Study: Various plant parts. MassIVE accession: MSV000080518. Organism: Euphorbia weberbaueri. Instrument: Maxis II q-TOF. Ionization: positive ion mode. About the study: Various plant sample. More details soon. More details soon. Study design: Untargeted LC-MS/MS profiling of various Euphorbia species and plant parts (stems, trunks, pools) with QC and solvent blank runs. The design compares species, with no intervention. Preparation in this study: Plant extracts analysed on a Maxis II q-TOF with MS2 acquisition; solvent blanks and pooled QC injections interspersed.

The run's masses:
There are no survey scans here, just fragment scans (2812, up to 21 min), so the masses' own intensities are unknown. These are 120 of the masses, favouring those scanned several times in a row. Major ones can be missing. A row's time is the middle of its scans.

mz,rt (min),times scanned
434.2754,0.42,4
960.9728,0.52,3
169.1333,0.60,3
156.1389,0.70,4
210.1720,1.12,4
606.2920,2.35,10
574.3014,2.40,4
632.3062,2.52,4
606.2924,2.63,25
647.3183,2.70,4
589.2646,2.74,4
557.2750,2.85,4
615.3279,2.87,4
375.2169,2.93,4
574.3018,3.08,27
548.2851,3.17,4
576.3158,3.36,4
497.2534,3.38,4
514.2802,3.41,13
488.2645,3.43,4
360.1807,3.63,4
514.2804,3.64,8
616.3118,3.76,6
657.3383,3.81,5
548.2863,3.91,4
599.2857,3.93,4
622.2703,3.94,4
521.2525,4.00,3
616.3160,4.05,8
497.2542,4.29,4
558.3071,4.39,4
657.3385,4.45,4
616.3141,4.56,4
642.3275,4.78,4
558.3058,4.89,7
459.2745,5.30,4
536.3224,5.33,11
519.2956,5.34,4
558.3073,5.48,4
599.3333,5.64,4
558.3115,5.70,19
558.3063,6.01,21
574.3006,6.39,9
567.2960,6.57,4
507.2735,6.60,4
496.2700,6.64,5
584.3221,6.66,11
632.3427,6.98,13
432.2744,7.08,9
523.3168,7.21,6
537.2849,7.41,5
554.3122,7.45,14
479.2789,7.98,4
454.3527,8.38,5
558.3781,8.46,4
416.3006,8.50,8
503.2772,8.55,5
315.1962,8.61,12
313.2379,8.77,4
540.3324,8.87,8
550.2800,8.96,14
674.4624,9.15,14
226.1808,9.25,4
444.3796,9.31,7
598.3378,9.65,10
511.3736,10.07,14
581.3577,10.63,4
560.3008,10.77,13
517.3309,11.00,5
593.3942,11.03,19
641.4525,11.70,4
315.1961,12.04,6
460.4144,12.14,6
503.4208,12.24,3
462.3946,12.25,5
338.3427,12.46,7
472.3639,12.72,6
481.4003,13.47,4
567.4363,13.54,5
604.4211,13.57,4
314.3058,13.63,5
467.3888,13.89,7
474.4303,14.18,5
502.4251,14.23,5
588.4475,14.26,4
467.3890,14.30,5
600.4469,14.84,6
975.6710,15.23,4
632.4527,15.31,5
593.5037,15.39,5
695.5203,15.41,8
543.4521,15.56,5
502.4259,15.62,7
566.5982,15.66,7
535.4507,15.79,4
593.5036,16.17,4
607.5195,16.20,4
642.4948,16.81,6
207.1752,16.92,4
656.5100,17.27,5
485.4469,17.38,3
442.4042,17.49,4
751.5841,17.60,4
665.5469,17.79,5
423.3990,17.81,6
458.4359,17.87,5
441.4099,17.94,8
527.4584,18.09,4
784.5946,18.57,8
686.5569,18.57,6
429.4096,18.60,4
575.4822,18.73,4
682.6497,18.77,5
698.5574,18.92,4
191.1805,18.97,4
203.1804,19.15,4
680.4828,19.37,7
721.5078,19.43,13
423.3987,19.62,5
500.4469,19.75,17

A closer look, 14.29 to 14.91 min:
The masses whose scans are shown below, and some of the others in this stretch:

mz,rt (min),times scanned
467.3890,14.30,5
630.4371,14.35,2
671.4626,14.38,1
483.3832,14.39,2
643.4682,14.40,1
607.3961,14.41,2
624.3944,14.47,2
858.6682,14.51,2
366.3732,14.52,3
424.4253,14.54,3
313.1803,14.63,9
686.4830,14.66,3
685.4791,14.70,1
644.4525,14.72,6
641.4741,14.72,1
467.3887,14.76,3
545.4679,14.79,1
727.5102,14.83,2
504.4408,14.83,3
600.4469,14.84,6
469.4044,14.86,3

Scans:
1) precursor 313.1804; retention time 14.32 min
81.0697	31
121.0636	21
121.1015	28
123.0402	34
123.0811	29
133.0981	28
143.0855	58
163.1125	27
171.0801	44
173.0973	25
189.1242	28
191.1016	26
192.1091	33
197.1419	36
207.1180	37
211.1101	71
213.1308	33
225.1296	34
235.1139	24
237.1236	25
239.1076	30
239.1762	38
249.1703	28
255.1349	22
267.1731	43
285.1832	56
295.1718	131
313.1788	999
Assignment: The ion is C20H25O3+. Estimated probability 0.96.
Peak assignments:
313.1788 C20H25O3+ (precursor)
295.1718 C20H23O2+ (H2O lost)
285.1832 C19H25O2+ (CO lost)
267.1731 C19H23O+ (CH2O2 lost)
255.1349 C17H19O2+ (C3H6O lost)
239.1762 C18H23+ (C2H2O3 lost)
239.1076 C16H15O2+ (C4H10O lost)
235.1139 C17H15O+
225.1296 C16H17O+ (C4H8O2 lost)
211.1101 C15H15O+ (C5H10O2 lost)
207.1180 C16H15+ (C4H10O3 lost)
173.0973 C12H13O+ (C8H12O2 lost)
171.0801 C12H11O+ (C8H14O2 lost)
163.1125 C11H15O+ (C9H10O2 lost)
143.0855 C11H11+ (C9H14O3 lost)
123.0811 C8H11O+ (C12H14O2 lost)
121.1015 C9H13+ (C11H12O3 lost)
121.0636 C8H9O+ (C12H16O2 lost)
81.0697 C6H9+

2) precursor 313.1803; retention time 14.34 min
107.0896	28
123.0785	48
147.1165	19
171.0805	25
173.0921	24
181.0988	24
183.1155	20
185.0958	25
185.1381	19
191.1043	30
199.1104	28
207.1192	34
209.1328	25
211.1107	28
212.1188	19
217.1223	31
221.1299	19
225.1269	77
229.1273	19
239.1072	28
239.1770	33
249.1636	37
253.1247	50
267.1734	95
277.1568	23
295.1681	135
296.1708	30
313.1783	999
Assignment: The ion is C20H25O3+. A better scan would help confirm this. Estimated probability 0.94.
Peak assignments:
313.1783 C20H25O3+ (precursor)
295.1681 C20H23O2+ (H2O lost)
277.1568 C20H21O+ (2 H2O lost)
267.1734 C19H23O+ (CH2O2 lost)
253.1247 C17H17O2+ (C3H8O lost)
249.1636 C19H21+ (CH2O2 + H2O lost)
239.1770 C18H23+ (C2H2O3 lost)
239.1072 C16H15O2+ (C4H10O lost)
225.1269 C16H17O+ (C4H8O2 lost)
221.1299 C17H17+ (C3H8O3 lost)
217.1223 C14H17O2+ (C6H8O lost)
211.1107 C15H15O+ (C5H10O2 lost)
209.1328 C16H17+ (C4H8O3 lost)
199.1104 C14H15O+ (C6H10O2 lost)
191.1043 C12H15O2+ (C8H10O lost)
185.0958 C13H13O+ (C7H12O2 lost)
183.1155 C14H15+ (C6H10O3 lost)
181.0988 C14H13+ (C6H12O3 lost)
171.0805 C12H11O+ (C8H14O2 lost)
147.1165 C11H15+ (C9H10O3 lost)
123.0785 C8H11O+ (C12H14O2 lost)

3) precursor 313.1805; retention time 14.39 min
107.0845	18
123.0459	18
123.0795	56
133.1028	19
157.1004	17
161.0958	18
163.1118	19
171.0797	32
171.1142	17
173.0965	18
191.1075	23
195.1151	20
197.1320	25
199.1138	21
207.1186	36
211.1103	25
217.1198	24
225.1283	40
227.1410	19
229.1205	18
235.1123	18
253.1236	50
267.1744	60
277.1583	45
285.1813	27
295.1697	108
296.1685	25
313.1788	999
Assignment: Ion formula probably C20H25O3+. Estimated probability 0.76.
Peak assignments:
313.1788 C20H25O3+ (precursor)
295.1697 C20H23O2+ (H2O lost)
285.1813 C19H25O2+ (CO lost)
277.1583 C20H21O+ (2 H2O lost)
267.1744 C19H23O+ (CH2O2 lost)
253.1236 C17H17O2+ (C3H8O lost)
235.1123 C17H15O+
229.1205 C15H17O2+ (C5H8O lost)
227.1410 C16H19O+ (C4H6O2 lost)
225.1283 C16H17O+ (C4H8O2 lost)
217.1198 C14H17O2+ (C6H8O lost)
211.1103 C15H15O+ (C5H10O2 lost)
207.1186 C16H15+ (C4H10O3 lost)
197.1320 C15H17+ (C5H8O3 lost)
195.1151 C15H15+ (C5H10O3 lost)
191.1075 C12H15O2+ (C8H10O lost)
173.0965 C12H13O+ (C8H12O2 lost)
171.0797 C12H11O+ (C8H14O2 lost)
163.1118 C11H15O+ (C9H10O2 lost)
161.0958 C11H13O+ (C9H12O2 lost)
157.1004 C12H13+ (C8H12O3 lost)
123.0795 C8H11O+ (C12H14O2 lost)
107.0845 C8H11+

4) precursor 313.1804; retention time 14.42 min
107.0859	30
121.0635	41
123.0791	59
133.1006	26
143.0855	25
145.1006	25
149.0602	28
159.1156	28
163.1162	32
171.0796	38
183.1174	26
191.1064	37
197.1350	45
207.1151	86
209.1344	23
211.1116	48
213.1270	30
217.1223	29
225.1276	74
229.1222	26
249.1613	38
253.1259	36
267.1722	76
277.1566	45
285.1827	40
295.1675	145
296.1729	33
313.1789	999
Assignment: The ion is C20H25O3+. A better scan would help confirm this. Estimated probability 0.94.
Peak assignments:
313.1789 C20H25O3+ (precursor)
295.1675 C20H23O2+ (H2O lost)
285.1827 C19H25O2+ (CO lost)
277.1566 C20H21O+ (2 H2O lost)
267.1722 C19H23O+ (CH2O2 lost)
249.1613 C19H21+ (CH2O2 + H2O lost)
229.1222 C15H17O2+ (C5H8O lost)
225.1276 C16H17O+ (C4H8O2 lost)
217.1223 C14H17O2+ (C6H8O lost)
213.1270 C15H17O+ (C5H8O2 lost)
211.1116 C15H15O+ (C5H10O2 lost)
209.1344 C16H17+ (C4H8O3 lost)
207.1151 C16H15+ (C4H10O3 lost)
191.1064 C12H15O2+ (C8H10O lost)
183.1174 C14H15+ (C6H10O3 lost)
171.0796 C12H11O+ (C8H14O2 lost)
159.1156 C12H15+ (C8H10O3 lost)
149.0602 C9H9O2+ (C11H16O lost)
145.1006 C11H13+ (C9H12O3 lost)
143.0855 C11H11+ (C9H14O3 lost)
133.1006 C10H13+ (C10H12O3 lost)
123.0791 C8H11O+ (C12H14O2 lost)
121.0635 C8H9O+ (C12H16O2 lost)
107.0859 C8H11+

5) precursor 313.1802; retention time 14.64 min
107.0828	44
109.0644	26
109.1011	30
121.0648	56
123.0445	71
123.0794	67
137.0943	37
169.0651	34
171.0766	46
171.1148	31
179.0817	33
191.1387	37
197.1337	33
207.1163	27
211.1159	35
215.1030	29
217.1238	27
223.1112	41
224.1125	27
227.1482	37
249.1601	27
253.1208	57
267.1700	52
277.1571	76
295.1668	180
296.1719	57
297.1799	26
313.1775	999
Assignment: The ion is C20H25O3+. Estimated probability 0.96.
Peak assignments:
313.1775 C20H25O3+ (precursor)
295.1668 C20H23O2+ (H2O lost)
277.1571 C20H21O+ (2 H2O lost)
253.1208 C17H17O2+ (C3H8O lost)
223.1112 C16H15O+ (C4H10O2 lost)
217.1238 C14H17O2+ (C6H8O lost)
207.1163 C16H15+ (C4H10O3 lost)
197.1337 C15H17+ (C5H8O3 lost)
171.1148 C13H15+ (C7H10O3 lost)
169.0651 C12H9O+ (C8H16O2 lost)
137.0943 C9H13O+ (C11H12O2 lost)
123.0794 C8H11O+ (C12H14O2 lost)
123.0445 C7H7O2+ (C13H18O lost)
121.0648 C8H9O+ (C12H16O2 lost)
109.1011 C8H13+
109.0644 C7H9O+

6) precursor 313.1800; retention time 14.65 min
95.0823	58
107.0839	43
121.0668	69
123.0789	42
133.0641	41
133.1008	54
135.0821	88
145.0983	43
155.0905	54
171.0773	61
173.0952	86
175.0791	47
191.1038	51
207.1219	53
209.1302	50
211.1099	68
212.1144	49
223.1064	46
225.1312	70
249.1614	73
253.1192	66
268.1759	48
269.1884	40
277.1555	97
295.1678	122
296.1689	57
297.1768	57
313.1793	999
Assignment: C20H25O3+; most likely C20H24O3 as [M+H]+. No structure assigned.

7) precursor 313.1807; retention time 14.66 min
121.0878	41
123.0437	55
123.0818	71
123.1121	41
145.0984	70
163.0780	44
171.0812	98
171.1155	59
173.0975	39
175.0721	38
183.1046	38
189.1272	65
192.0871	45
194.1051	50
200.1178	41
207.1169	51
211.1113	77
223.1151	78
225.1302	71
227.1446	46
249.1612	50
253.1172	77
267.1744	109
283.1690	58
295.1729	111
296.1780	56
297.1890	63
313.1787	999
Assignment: Ion formula probably C20H25O3+.

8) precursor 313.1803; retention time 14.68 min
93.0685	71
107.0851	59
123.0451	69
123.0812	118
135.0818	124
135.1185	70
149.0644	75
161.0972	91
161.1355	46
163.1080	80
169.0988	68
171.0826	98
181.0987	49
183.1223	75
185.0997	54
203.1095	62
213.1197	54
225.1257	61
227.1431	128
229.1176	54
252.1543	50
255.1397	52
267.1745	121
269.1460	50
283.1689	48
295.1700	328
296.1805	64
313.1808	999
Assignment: C20H25O3+; most likely C20H24O3 as [M+H]+. No structure assigned. Estimated probability 0.71.
Peak assignments:
313.1808 C20H25O3+ (precursor)
295.1700 C20H23O2+ (H2O lost)
283.1689 C19H23O2+ (CH2O lost)
267.1745 C19H23O+ (CH2O2 lost)
255.1397 C17H19O2+ (C3H6O lost)
227.1431 C16H19O+ (C4H6O2 lost)
225.1257 C16H17O+ (C4H8O2 lost)
181.0987 C14H13+ (C6H12O3 lost)
161.0972 C11H13O+ (C9H12O2 lost)
135.0818 C9H11O+ (C11H14O2 lost)
123.0812 C8H11O+ (C12H14O2 lost)
123.0451 C7H7O2+ (C13H18O lost)
107.0851 C8H11+
93.0685 C7H9+

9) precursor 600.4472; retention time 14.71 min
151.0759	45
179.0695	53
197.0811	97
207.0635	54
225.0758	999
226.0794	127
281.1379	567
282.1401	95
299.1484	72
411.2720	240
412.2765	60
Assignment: Ion formula probably C33H62NO8+. Estimated probability 0.66.
Peak assignments:
411.2720 C23H39O6+ (C10H23NO2 lost)
299.1484 C15H23O6+
281.1379 C15H21O5+
225.0758 C11H13O5+
207.0635 C11H11O4+
197.0811 C10H13O4+
179.0695 C10H11O3+
151.0759 C9H11O2+

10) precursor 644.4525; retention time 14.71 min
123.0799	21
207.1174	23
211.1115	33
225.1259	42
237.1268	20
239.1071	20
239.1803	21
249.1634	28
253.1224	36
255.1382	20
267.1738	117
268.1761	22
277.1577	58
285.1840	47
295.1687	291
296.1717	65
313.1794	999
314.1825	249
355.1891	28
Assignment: C38H62NO7+; most likely C38H58O7 as [M+NH4]+. No structure assigned. Estimated probability 0.93.
Peak assignments:
313.1794 C20H25O3+
295.1687 C20H23O2+
285.1840 C19H25O2+
277.1577 C20H21O+
267.1738 C19H23O+
225.1259 C16H17O+

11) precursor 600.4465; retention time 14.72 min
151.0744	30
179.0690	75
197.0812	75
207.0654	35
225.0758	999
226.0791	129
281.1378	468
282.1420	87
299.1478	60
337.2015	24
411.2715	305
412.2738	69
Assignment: Ion formula probably C33H62NO8+. Estimated probability 0.66.
Peak assignments:
411.2715 C23H39O6+ (C10H23NO2 lost)
299.1478 C15H23O6+
281.1378 C15H21O5+
225.0758 C11H13O5+
197.0812 C10H13O4+
179.0690 C10H11O3+

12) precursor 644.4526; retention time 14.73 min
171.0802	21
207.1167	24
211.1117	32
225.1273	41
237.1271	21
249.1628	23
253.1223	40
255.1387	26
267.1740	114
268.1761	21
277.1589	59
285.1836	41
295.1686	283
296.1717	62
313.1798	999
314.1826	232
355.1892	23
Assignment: C38H62NO7+; most likely C38H58O7 as [M+NH4]+. No structure assigned. Estimated probability 0.93.
Peak assignments:
313.1798 C20H25O3+
295.1686 C20H23O2+
285.1836 C19H25O2+
277.1589 C20H21O+
267.1740 C19H23O+
225.1273 C16H17O+

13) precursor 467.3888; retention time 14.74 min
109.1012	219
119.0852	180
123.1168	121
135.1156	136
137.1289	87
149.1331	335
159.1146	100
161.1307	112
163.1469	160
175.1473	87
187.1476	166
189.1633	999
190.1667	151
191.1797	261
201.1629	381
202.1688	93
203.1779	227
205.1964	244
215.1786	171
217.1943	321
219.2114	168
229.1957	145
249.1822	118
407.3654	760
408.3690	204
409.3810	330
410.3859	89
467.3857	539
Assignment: The ion is C32H51O2+. Estimated probability 1.00.
Peak assignments:
467.3857 C32H51O2+ (precursor)
409.3810 C30H49+ (C2H2O2 lost)
407.3654 C30H47+ (C2H4O2 lost)
249.1822 C16H25O2+
229.1957 C17H25+
219.2114 C16H27+
217.1943 C16H25+
215.1786 C16H23+
205.1964 C15H25+
203.1779 C15H23+
201.1629 C15H21+
191.1797 C14H23+
189.1633 C14H21+
187.1476 C14H19+
175.1473 C13H19+
163.1469 C12H19+
161.1307 C12H17+
159.1146 C12H15+
149.1331 C11H17+
135.1156 C10H15+
123.1168 C9H15+
119.0852 C9H11+
109.1012 C8H13+

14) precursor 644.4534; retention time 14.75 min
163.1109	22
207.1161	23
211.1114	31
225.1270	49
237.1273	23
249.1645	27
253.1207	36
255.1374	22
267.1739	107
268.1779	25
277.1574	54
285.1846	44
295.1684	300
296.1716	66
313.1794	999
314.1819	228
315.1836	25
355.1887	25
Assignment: C38H62NO7+; most likely C38H58O7 as [M+NH4]+. No structure assigned. A better scan would help confirm this. Estimated probability 0.86.
Peak assignments:
313.1794 C20H25O3+
295.1684 C20H23O2+
285.1846 C19H25O2+
277.1574 C20H21O+
267.1739 C19H23O+
225.1270 C16H17O+

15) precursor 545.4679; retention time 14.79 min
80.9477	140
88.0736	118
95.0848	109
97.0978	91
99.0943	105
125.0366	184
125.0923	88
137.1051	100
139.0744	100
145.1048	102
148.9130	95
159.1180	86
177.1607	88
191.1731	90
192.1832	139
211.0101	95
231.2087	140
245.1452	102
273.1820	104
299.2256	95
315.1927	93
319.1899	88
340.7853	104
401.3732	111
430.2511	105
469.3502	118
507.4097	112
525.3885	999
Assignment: The ion is C34H61N2O3+. This ion alone may not settle the call. Some main peaks are unassigned, so the spectrum may be mixed.

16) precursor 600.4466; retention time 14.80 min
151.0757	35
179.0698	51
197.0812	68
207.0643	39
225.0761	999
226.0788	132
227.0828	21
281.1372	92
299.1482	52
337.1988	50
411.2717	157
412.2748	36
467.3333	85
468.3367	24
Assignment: Ion formula probably C33H62NO8+. Estimated probability 0.66.
Peak assignments:
467.3333 C27H47O6+ (C6H15NO2 lost)
411.2717 C23H39O6+ (C10H23NO2 lost)
299.1482 C15H23O6+
281.1372 C15H21O5+
225.0761 C11H13O5+
197.0812 C10H13O4+
179.0698 C10H11O3+

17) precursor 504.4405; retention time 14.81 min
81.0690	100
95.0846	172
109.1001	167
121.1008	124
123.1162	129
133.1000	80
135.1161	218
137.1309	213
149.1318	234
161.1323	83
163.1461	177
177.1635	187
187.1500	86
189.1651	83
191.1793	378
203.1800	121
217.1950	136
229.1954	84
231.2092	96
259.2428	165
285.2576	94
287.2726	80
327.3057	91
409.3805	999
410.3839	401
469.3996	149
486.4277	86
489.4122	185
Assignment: C32H58NO3+; most likely C32H54O3 as [M+NH4]+. No structure assigned. Estimated probability 0.96. Class: Prenol lipids.
Peak assignments:
486.4277 C32H56NO2+ (H2O lost)
469.3996 C32H53O2+ (H2O + NH3 lost)
409.3805 C30H49+
327.3057 C24H39+ (C8H19NO3 lost)
287.2726 C21H35+
285.2576 C21H33+
259.2428 C19H31+
231.2092 C17H27+
229.1954 C17H25+
217.1950 C16H25+
203.1800 C15H23+
191.1793 C14H23+
189.1651 C14H21+
187.1500 C14H19+
177.1635 C13H21+
163.1461 C12H19+
161.1323 C12H17+
149.1318 C11H17+
137.1309 C10H17+
135.1161 C10H15+
133.1000 C10H13+
123.1162 C9H15+
121.1008 C9H13+
109.1001 C8H13+
95.0846 C7H11+
81.0690 C6H9+

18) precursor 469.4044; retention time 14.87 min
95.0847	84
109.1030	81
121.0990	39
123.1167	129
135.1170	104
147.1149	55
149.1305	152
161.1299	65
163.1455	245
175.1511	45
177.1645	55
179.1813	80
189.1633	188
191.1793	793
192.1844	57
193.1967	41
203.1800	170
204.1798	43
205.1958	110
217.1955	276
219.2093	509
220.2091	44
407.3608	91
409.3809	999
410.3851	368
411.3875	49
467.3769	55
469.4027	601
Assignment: C32H53O2+; most likely C32H52O2 as [M+H]+. No structure assigned. Estimated probability 0.73.
Chance of each structure for C32H52O2 [M+H]+:
0.05 beta-amyrin acetate, CC(=O)OC1CCC2(C)C(CCC3(C)C2CC=C2C4CC(C)(C)CCC4(C)CCC23C)C1(C)C
0.05 CC(=O)OC1CCC2(C)C(CCC3(C)C2CC=C2C4C(C)C(C)CCC4(C)CCC23C)C1(C)C
0.90 other
Peak assignments:
469.4027 C32H53O2+ (precursor)
409.3809 C30H49+ (C2H4O2 lost)
219.2093 C16H27+
217.1955 C16H25+
205.1958 C15H25+
203.1800 C15H23+
193.1967 C14H25+
191.1793 C14H23+
189.1633 C14H21+
177.1645 C13H21+
149.1305 C11H17+
147.1149 C11H15+
135.1170 C10H15+
123.1167 C9H15+
95.0847 C7H11+

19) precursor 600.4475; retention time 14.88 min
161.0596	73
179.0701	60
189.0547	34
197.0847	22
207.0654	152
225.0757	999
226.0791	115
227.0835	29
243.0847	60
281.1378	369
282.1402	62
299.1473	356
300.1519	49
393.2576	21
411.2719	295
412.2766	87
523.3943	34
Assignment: Ion formula probably C33H62NO8+. Estimated probability 0.66.
Peak assignments:
411.2719 C23H39O6+ (C10H23NO2 lost)
299.1473 C15H23O6+
281.1378 C15H21O5+
243.0847 C11H15O6+
225.0757 C11H13O5+
207.0654 C11H11O4+
179.0701 C10H11O3+
161.0596 C10H9O2+

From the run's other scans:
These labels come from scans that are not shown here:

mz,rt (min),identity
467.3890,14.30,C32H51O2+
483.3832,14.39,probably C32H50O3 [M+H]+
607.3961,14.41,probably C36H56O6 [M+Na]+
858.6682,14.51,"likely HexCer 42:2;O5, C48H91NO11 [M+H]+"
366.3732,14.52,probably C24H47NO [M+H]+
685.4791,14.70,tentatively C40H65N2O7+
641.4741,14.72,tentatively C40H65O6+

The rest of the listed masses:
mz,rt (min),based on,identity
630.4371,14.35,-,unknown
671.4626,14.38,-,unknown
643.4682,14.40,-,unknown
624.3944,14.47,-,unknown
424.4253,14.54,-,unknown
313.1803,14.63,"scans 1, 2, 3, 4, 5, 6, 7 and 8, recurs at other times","probably C20H24O3 [M+H]+ (perhaps background, or a peak's tail)"
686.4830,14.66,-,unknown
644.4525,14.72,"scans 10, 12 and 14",probably C38H58O7 [M+NH4]+
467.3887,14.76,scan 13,C32H51O2+
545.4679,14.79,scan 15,probably C34H61N2O3+ (the spectrum may be mixed)
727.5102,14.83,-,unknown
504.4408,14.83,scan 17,probably C32H54O3 [M+NH4]+
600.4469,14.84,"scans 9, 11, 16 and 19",tentatively C33H62NO8+
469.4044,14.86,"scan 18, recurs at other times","probably C32H52O2 [M+H]+ (perhaps background, or a peak's tail)"